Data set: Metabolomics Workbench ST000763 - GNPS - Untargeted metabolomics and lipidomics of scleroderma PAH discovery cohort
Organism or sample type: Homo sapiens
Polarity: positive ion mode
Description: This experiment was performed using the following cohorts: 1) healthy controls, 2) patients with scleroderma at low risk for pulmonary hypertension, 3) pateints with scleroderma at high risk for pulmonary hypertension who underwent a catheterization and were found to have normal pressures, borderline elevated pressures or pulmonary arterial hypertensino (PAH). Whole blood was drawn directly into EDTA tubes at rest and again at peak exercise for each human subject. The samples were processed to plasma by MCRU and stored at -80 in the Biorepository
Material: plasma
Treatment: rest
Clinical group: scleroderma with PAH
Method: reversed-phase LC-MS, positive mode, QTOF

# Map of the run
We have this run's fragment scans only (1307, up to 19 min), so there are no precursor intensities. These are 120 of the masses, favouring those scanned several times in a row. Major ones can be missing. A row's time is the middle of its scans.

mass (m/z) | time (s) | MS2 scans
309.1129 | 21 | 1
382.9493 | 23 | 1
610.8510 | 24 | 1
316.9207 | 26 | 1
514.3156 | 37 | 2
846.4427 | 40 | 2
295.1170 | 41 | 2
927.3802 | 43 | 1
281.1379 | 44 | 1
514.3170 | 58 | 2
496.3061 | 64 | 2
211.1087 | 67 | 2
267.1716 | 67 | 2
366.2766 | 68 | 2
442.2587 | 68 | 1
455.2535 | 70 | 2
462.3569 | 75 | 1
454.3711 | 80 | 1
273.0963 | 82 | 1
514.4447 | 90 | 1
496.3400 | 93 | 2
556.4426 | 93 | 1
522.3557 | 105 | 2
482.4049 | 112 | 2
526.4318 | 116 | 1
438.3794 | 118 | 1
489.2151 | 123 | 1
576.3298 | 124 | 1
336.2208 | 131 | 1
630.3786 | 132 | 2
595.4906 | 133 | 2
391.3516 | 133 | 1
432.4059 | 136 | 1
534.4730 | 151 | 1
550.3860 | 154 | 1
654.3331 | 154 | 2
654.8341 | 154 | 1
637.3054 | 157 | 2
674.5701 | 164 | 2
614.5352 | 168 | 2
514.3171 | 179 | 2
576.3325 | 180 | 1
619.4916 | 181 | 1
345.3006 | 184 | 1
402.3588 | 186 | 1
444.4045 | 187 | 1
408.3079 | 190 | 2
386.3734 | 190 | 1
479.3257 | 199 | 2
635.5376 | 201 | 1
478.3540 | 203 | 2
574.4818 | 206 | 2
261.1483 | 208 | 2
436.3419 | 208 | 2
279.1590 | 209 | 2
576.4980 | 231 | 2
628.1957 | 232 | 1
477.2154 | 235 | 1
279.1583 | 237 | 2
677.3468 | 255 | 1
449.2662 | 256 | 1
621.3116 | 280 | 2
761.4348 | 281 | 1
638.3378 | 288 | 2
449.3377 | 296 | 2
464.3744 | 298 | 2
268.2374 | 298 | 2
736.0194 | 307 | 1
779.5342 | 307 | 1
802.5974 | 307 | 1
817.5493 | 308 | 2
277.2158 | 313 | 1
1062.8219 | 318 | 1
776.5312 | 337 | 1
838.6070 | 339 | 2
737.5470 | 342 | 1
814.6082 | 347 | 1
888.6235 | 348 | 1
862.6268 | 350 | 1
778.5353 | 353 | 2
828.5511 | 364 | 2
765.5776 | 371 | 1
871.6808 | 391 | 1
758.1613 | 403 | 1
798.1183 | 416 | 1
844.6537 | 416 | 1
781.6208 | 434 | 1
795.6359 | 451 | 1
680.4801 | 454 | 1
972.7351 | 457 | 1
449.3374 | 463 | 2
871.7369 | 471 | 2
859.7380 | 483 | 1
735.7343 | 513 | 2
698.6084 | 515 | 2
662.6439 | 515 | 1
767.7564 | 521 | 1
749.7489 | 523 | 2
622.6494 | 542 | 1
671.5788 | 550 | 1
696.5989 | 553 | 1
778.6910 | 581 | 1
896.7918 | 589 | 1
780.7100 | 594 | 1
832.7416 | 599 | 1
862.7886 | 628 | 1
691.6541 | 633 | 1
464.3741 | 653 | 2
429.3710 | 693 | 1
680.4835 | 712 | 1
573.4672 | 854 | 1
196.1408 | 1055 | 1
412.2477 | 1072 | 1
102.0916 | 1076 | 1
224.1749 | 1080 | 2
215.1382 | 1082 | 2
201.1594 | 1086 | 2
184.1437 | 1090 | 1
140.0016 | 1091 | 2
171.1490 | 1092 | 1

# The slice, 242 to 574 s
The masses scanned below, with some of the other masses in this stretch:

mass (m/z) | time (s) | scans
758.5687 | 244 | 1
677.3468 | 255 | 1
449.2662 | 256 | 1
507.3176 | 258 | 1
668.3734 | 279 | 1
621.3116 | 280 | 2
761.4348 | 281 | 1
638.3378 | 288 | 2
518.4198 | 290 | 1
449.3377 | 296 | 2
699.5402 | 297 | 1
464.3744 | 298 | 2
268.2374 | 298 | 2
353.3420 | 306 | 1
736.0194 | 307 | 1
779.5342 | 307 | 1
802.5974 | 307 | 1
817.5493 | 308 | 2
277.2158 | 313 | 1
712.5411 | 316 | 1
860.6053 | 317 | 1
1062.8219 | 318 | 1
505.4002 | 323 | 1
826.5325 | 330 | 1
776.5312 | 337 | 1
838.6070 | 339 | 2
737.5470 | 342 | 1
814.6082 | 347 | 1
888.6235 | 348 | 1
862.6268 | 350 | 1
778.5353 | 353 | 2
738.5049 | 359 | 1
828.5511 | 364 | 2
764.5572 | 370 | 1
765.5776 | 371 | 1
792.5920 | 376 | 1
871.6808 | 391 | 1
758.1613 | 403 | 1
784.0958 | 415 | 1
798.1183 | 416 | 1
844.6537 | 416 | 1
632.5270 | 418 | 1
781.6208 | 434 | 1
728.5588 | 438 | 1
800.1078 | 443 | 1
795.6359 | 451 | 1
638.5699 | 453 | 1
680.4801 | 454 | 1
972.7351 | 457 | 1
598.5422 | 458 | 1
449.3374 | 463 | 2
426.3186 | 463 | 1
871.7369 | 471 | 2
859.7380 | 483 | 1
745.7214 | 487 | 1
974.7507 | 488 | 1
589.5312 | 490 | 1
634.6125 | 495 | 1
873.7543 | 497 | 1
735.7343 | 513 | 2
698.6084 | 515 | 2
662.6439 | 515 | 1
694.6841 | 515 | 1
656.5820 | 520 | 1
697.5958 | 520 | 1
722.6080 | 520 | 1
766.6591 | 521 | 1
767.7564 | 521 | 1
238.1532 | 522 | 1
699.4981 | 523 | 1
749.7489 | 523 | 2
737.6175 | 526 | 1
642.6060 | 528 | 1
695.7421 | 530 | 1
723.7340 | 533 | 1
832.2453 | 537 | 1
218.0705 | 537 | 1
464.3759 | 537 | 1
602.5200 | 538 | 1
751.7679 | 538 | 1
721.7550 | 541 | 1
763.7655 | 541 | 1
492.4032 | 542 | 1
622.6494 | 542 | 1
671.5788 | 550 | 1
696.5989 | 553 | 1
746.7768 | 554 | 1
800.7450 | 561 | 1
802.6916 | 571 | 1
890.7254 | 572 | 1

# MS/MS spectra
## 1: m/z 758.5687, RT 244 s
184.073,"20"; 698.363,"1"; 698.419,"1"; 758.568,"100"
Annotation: Ion C42H81NO8P+, likely [M+H]+ of C42H80NO8P; structure open. Estimated probability 0.95. Likely class: Glycerophospholipids.
Peak assignments:
758.568 precursor
184.073 C5H15NO4P+

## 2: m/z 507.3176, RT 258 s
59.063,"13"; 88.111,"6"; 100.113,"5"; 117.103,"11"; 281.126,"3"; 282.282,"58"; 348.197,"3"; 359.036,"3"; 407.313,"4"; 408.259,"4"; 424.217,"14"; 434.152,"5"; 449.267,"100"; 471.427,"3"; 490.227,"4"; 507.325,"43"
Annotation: By mass alone: 117.103 C5H13N2O+, 88.111 C5H14N+. No confident formula. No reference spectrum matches.

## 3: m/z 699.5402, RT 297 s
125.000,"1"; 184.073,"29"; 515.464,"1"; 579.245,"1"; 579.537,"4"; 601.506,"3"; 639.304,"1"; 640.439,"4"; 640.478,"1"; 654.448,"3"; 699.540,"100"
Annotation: [M+H]+ of SM 34:3;O2, C39H75N2O6P (rule-based lipid annotation). Only the total of carbons and double bonds is known.
Peak assignments:
699.540 precursor
601.506 C34H70N2O4P+ (loss of C5H6O2)
184.073 C5H15NO4P+

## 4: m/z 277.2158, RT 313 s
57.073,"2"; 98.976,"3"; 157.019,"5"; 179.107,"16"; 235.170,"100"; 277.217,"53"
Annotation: Ion C18H29O2+, likely [M+H]+ of C18H28O2; structure open. Estimated probability 0.97.
Peak assignments:
277.217 precursor
235.170 C15H23O2+ (loss of C3H6)
179.107 C11H15O2+ (loss of C7H14)

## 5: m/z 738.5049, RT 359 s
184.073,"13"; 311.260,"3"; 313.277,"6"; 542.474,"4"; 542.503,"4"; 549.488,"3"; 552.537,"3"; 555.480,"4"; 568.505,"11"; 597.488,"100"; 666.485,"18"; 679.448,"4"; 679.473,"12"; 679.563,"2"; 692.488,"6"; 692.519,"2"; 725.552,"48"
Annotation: Ion formula C41H73NO8P+; adduct and structure open. Estimated probability 0.98. Likely class: Glycerophospholipids.
Peak assignments:
679.473 C39H68O7P+ (loss of C2H5NO)
666.485 C38H69NO6P+ (loss of C3H4O2)
597.488 C39H65O4+ (loss of C2H8NO4P)
184.073 C5H15NO4P+

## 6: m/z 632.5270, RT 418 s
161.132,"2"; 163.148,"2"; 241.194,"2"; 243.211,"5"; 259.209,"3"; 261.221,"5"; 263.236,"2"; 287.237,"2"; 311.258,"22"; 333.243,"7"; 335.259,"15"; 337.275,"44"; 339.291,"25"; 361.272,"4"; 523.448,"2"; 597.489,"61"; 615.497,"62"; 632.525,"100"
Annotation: Lipid: DG 36:5 (C39H66O5, [M+NH4]+).
Peak assignments:
632.525 precursor
615.497 C39H67O5+ (loss of NH3)
597.489 C39H65O4+ (loss of H2O + NH3)
361.272 C23H37O3+
339.291 C21H39O3+
337.275 C21H37O3+
335.259 C21H35O3+
333.243 C21H33O3+
311.258 C19H35O3+
261.221 C18H29O+
243.211 C18H27+

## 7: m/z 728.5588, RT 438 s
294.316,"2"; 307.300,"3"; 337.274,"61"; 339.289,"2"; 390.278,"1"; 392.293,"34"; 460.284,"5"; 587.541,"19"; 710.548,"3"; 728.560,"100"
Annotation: Ion formula C41H79NO7P+; adduct and structure open. Estimated probability 0.99. Likely class: Glycerophospholipids.
Peak assignments:
728.560 precursor
710.548 C41H77NO6P+ (loss of H2O)
587.541 C39H71O3+ (loss of C2H8NO4P)
460.284 C23H43NO6P+
339.289 C21H39O3+
337.274 C21H37O3+
307.300 C21H39O+

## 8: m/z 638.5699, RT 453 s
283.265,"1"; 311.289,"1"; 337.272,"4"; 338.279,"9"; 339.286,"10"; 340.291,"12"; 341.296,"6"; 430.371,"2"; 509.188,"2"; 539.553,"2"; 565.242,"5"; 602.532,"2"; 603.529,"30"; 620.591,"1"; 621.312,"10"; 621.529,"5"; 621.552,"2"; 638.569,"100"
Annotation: diacylglycerol; DG 36:2; C39H72O5; [M+NH4]+. Only the total of carbons and double bonds is known.
Peak assignments:
638.569 precursor
337.272 C21H37O3+

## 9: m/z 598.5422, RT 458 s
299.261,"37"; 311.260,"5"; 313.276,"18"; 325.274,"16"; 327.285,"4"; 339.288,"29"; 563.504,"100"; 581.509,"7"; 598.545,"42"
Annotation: Ion formula C36H72NO5+; adduct and structure open. Estimated probability 1.00. Likely class: Glycerolipids.
Peak assignments:
598.545 precursor
563.504 C36H67O4+ (loss of H2O + NH3)
339.288 C21H39O3+
325.274 C20H37O3+
313.276 C19H37O3+
311.260 C19H35O3+

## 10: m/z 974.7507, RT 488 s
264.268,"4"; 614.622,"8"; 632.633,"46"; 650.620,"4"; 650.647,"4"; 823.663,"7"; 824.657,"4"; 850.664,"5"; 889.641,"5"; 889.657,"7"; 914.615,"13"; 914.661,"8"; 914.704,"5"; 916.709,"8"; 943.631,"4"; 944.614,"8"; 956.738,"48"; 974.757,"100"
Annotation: Ion C54H104NO13+, likely [M+H]+ of C54H103NO13; structure open. Estimated probability 0.97. Likely class: Sphingolipids.
Peak assignments:
974.757 precursor
956.738 C54H102NO12+ (loss of H2O)
916.709 C51H98NO12+ (loss of C3H6O)
889.657 C49H93O13+ (loss of C5H11N)
850.664 C46H92NO12+ (loss of C8H12O)
824.657 C48H90NO9+ (loss of C6H14O4)
823.663 C49H91O9+ (loss of C5H13NO4)
650.647 C42H84NO3+
632.633 C42H82NO2+
614.622 C42H80NO+
264.268 C18H34N+
Structure candidates for C54H103NO13 [M+H]+, most likely first:
CCCCCCCCCCCCCC=CC(O)C(COC1C(O)OC(COC2OC(CO)C(O)C(O)C2O)C(O)C1O)NC(=O)CCCCCCCCCCCCCCCCCCCCCCC: 10%
CCCCCCCCCCCCCC=CC(O)C(COC1OC(CO)C(O)C(O)C1OC1OC(CO)C(O)C(O)C1O)NC(=O)CCCCCCCCCCCCCCCCCCCCCCC: 7%
CCCCCCCCCCCCCC=CC(O)C(COC1OC(CO)C(O)C(OC2OC(CO)C(O)C(O)C2O)C1O)NC(=O)CCCCCCCCCCCCCCCCCCCCCCC: 4%
other: 79%

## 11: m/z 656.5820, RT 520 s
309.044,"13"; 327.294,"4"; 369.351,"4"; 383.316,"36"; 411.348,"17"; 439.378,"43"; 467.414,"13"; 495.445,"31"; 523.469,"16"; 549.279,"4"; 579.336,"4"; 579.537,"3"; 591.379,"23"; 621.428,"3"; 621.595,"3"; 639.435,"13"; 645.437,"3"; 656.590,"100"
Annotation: The ion is best explained as C39H78NO6+.
Peak assignments:
656.590 precursor
579.537 C37H71O4+ (loss of C2H7NO2)
523.469 C33H63O4+ (loss of C6H15NO2)
495.445 C31H59O4+ (loss of C8H19NO2)
439.378 C27H51O4+
411.348 C25H47O4+
383.316 C23H43O4+

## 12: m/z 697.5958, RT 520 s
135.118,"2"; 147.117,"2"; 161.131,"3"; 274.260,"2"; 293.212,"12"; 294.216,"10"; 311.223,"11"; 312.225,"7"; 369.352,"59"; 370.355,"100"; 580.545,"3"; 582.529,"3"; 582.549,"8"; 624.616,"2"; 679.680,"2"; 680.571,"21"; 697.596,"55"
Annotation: Tentative composition C45H78NO4+. The selected precursor is its M+1 isotope peak.

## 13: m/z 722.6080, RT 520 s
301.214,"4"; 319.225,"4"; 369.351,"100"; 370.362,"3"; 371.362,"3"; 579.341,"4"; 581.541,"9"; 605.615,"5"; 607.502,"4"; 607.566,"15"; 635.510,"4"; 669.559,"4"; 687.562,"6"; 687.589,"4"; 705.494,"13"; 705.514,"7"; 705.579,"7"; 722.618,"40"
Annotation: Likely the lipid CE 20:4;O2 (C47H76O4, [M+NH4]+). Estimated probability 0.83.
Peak assignments:
705.579 C47H77O4+ (loss of NH3)
607.566 C39H75O4+ (loss of C8H5N)
369.351 C27H45+
319.225 C20H31O3+

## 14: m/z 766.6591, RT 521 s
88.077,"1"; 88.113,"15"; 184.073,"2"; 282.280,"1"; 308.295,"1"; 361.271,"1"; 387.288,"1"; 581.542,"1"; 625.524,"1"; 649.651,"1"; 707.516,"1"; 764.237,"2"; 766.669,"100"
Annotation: By mass alone: 88.113 C5H14N+, 88.077 C4H10NO+. No confident formula. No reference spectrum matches.

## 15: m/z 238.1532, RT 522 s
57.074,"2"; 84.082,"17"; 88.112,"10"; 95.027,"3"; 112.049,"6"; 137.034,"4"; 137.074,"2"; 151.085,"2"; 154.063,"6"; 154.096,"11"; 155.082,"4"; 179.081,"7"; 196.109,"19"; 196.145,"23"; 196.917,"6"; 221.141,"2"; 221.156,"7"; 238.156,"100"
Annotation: By mass alone: 88.112 C5H14N+, 84.082 C5H10N+. Often a marker: 84.082 (lysine or pipecolate immonium); isomers are possible. No confident formula. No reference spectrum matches.

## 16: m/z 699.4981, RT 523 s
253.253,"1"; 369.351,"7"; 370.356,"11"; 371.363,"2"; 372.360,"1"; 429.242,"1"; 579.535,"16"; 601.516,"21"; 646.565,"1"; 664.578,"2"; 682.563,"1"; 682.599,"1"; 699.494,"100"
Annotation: Likely the lipid PA 34:0 (C37H73O8P, [M+Na]+). Estimated probability 0.82.
Peak assignments:
699.494 precursor
601.516 C37H70NaO4+ (loss of H3PO4)
579.535 C35H72NaO4+ (loss of C2HO4P)

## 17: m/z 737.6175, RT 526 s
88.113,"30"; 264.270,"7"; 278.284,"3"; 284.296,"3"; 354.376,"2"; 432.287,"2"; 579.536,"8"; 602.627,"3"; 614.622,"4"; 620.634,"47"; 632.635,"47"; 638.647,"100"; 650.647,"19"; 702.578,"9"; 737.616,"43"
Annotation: Tentative composition C47H81N2O4+. Another ion of the same compound would help confirm this.

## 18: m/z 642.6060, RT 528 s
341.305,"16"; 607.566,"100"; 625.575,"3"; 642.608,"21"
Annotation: Tentative composition C39H80NO5+.
Peak assignments:
642.608 precursor
607.566 C39H75O4+ (loss of H2O + NH3)
341.305 C21H41O3+

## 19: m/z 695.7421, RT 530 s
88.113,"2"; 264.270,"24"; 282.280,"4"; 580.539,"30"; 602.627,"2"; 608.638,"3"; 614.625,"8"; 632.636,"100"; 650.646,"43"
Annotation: Likely inorganic or metal-containing ion. Estimated probability 0.80.

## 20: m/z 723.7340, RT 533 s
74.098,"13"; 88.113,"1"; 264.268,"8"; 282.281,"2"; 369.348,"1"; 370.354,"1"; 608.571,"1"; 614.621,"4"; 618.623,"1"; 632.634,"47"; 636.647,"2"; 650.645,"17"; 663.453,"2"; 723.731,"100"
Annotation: Ranked ion formulas (unconfirmed): C46H95N2O3+ 0.13. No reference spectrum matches.

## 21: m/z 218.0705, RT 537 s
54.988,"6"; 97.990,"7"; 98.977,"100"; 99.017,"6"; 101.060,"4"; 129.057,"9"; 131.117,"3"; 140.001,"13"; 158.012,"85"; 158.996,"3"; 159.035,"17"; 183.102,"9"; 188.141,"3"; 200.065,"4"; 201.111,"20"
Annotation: Reads as calcium adduct ion (CaC7H16NO4+). Estimated probability 0.62.

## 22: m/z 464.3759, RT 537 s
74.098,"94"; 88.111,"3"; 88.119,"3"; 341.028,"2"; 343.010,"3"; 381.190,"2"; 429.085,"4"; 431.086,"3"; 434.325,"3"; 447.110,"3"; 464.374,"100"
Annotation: Tentative composition C28H50NO4+. Estimated probability 0.78.
Peak assignments:
464.374 precursor
74.098 C4H12N+

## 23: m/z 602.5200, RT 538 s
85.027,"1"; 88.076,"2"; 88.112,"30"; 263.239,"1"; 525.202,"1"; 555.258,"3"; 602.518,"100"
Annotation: By mass alone: 88.112 C5H14N+, 88.076 C4H10NO+. No confident formula. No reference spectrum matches.

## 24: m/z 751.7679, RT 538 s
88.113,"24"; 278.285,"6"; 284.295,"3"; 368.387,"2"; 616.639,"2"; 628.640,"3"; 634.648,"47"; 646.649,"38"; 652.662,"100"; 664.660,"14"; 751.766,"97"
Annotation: By mass alone: 88.113 C5H14N+. Ranked ion formulas (unconfirmed): C48H99N2O3+ 0.25. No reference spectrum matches.

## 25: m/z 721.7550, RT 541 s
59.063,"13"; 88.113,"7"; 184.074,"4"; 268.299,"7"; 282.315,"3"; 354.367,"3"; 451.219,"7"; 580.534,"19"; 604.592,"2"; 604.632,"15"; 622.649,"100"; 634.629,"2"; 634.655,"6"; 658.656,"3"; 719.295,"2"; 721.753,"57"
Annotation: By mass alone: 88.113 C5H14N+. Ranked ion formulas (unconfirmed): C47H97N2O2+ 0.35. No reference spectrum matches.

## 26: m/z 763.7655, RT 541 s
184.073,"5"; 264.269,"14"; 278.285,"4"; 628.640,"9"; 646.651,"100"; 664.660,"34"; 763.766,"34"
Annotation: Ion C49H99N2O3+, likely [M+NH4]+ of C49H95NO3; structure open. Estimated probability 0.75.
Peak assignments:
763.766 precursor
664.660 C43H86NO3+ (loss of C6H13N)
646.651 C43H84NO2+ (loss of C6H15NO)
264.269 C18H34N+

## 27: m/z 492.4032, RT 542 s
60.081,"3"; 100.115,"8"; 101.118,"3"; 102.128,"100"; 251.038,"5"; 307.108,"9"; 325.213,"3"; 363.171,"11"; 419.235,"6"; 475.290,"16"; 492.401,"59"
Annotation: By mass alone: 102.128 C6H16N+. Ranked ion formulas (unconfirmed): C30H54NO4+ 0.19. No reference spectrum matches.

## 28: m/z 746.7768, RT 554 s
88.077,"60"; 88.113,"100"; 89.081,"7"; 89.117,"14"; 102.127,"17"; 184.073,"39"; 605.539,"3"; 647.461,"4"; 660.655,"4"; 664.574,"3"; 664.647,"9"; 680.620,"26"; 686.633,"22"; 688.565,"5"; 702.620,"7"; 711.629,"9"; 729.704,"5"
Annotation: By mass alone: 102.127 C6H16N+, 88.113 C5H14N+, 88.077 C4H10NO+. No confident formula. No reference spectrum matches.

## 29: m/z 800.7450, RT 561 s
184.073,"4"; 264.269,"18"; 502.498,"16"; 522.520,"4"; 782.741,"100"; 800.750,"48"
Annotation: Ion C52H98NO4+, likely [M+H]+ of C52H97NO4; structure open. Estimated probability 0.91.
Peak assignments:
800.750 precursor
782.741 C52H96NO3+ (loss of H2O)
502.498 C34H64NO+
264.269 C18H34N+
Structure candidates for C52H97NO4 [M+H]+, most likely first:
CCCCCC=CCC=CCCCCCCCC(=O)OCC(NC(=O)CCCCCCCCCCCCCCC)C(O)C=CCCCCCCCCCCCCC (in silico): 18%
other: 82%

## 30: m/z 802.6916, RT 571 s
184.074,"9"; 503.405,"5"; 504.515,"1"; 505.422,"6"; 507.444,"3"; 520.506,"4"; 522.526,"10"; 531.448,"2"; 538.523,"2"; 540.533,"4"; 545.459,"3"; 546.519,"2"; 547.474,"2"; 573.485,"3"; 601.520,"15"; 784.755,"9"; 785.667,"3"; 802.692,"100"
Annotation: Precursor ion composition C50H92NO6+; no structure assigned.
Peak assignments:
802.692 precursor
785.667 C50H89O6+ (loss of NH3)
601.520 C39H69O4+
573.485 C37H65O4+
547.474 C35H63O4+
545.459 C35H61O4+
540.533 C34H70NO3+
538.523 C34H68NO3+
522.526 C34H68NO2+
520.506 C34H66NO2+
507.444 C32H59O4+
505.422 C32H57O4+
504.515 C34H66NO+

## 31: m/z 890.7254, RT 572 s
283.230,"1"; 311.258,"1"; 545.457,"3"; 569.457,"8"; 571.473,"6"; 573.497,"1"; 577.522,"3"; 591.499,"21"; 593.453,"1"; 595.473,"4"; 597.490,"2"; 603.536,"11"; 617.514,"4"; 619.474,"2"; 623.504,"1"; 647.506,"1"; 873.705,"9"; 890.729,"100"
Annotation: Tentative composition C57H96NO6+.
Peak assignments:
890.729 precursor
647.506 C43H67O4+
623.504 C41H67O4+
619.474 C41H63O4+
617.514 C39H69O5+
603.536 C39H71O4+
597.490 C39H65O4+
595.473 C39H63O4+
591.499 C37H67O5+
577.522 C37H69O4+
571.473 C37H63O4+
569.457 C37H61O4+
545.457 C35H61O4+
311.258 C19H35O3+

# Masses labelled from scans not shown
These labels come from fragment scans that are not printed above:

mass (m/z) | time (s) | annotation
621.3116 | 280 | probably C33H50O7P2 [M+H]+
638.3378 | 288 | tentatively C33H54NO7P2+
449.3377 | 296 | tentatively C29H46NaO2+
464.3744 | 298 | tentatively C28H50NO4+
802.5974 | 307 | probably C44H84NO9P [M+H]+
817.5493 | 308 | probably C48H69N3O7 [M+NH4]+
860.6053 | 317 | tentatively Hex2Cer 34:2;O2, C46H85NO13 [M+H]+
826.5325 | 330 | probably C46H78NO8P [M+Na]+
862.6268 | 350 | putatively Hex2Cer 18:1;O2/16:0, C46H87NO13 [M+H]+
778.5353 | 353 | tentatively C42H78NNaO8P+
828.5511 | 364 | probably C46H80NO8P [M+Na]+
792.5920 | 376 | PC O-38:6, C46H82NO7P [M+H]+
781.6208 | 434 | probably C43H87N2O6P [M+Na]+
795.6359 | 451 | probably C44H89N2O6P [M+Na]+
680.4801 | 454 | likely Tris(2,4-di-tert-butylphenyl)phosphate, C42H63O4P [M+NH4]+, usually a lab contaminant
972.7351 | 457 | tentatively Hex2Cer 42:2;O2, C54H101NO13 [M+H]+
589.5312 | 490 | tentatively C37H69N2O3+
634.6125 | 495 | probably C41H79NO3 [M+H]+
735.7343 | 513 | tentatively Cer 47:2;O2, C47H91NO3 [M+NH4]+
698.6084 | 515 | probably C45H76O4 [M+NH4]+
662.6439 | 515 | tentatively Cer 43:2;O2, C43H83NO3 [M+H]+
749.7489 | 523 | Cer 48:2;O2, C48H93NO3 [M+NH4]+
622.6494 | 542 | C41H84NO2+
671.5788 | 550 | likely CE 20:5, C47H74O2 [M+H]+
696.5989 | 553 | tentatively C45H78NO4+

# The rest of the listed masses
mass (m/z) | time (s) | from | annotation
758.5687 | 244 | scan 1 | probably C42H80NO8P [M+H]+
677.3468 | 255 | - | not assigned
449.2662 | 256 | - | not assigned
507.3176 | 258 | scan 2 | not assigned
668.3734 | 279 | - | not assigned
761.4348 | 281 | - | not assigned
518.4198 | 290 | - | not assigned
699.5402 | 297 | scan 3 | SM 34:3;O2, C39H75N2O6P [M+H]+
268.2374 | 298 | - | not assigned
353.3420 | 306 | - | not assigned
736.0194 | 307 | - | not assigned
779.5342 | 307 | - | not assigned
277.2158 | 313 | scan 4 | probably C18H28O2 [M+H]+
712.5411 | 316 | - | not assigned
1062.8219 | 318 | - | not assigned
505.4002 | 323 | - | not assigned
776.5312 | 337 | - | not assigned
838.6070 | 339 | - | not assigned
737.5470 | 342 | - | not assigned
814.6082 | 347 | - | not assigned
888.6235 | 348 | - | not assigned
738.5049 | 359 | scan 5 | C41H73NO8P+
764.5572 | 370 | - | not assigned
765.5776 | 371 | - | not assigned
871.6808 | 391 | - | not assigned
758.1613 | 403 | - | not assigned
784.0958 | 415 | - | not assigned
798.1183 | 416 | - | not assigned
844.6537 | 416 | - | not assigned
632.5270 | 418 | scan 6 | DG 36:5, C39H66O5 [M+NH4]+
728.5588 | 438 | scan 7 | C41H79NO7P+
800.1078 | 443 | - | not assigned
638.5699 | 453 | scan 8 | DG 36:2, C39H72O5 [M+NH4]+
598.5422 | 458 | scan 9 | C36H72NO5+
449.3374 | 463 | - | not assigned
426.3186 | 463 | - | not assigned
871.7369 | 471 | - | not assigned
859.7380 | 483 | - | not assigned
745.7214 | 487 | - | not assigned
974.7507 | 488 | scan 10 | probably C54H103NO13 [M+H]+
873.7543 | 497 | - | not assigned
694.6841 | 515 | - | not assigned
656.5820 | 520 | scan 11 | C39H78NO6+
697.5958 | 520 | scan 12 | perhaps an isotope peak of C45H78NO4+
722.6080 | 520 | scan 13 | likely CE 20:4;O2, C47H76O4 [M+NH4]+
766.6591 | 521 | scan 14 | not assigned
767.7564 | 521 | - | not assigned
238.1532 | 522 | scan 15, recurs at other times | not assigned (perhaps background, or a peak's tail)
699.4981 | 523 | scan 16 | likely PA 34:0, C37H73O8P [M+Na]+
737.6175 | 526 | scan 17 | tentatively C47H81N2O4+
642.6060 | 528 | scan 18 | tentatively C39H80NO5+
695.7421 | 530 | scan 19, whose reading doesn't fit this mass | not assigned
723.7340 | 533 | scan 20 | not assigned
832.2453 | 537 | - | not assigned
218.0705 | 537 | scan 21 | probably a calcium adduct ion
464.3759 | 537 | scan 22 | tentatively C28H50NO4+
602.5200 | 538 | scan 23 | not assigned
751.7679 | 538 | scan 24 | not assigned
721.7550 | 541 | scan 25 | not assigned
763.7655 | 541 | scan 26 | probably C49H95NO3 [M+NH4]+
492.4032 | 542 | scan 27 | not assigned
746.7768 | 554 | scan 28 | not assigned
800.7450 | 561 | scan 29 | probably C52H97NO4 [M+H]+
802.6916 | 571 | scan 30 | C50H92NO6+
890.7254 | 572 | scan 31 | tentatively C57H96NO6+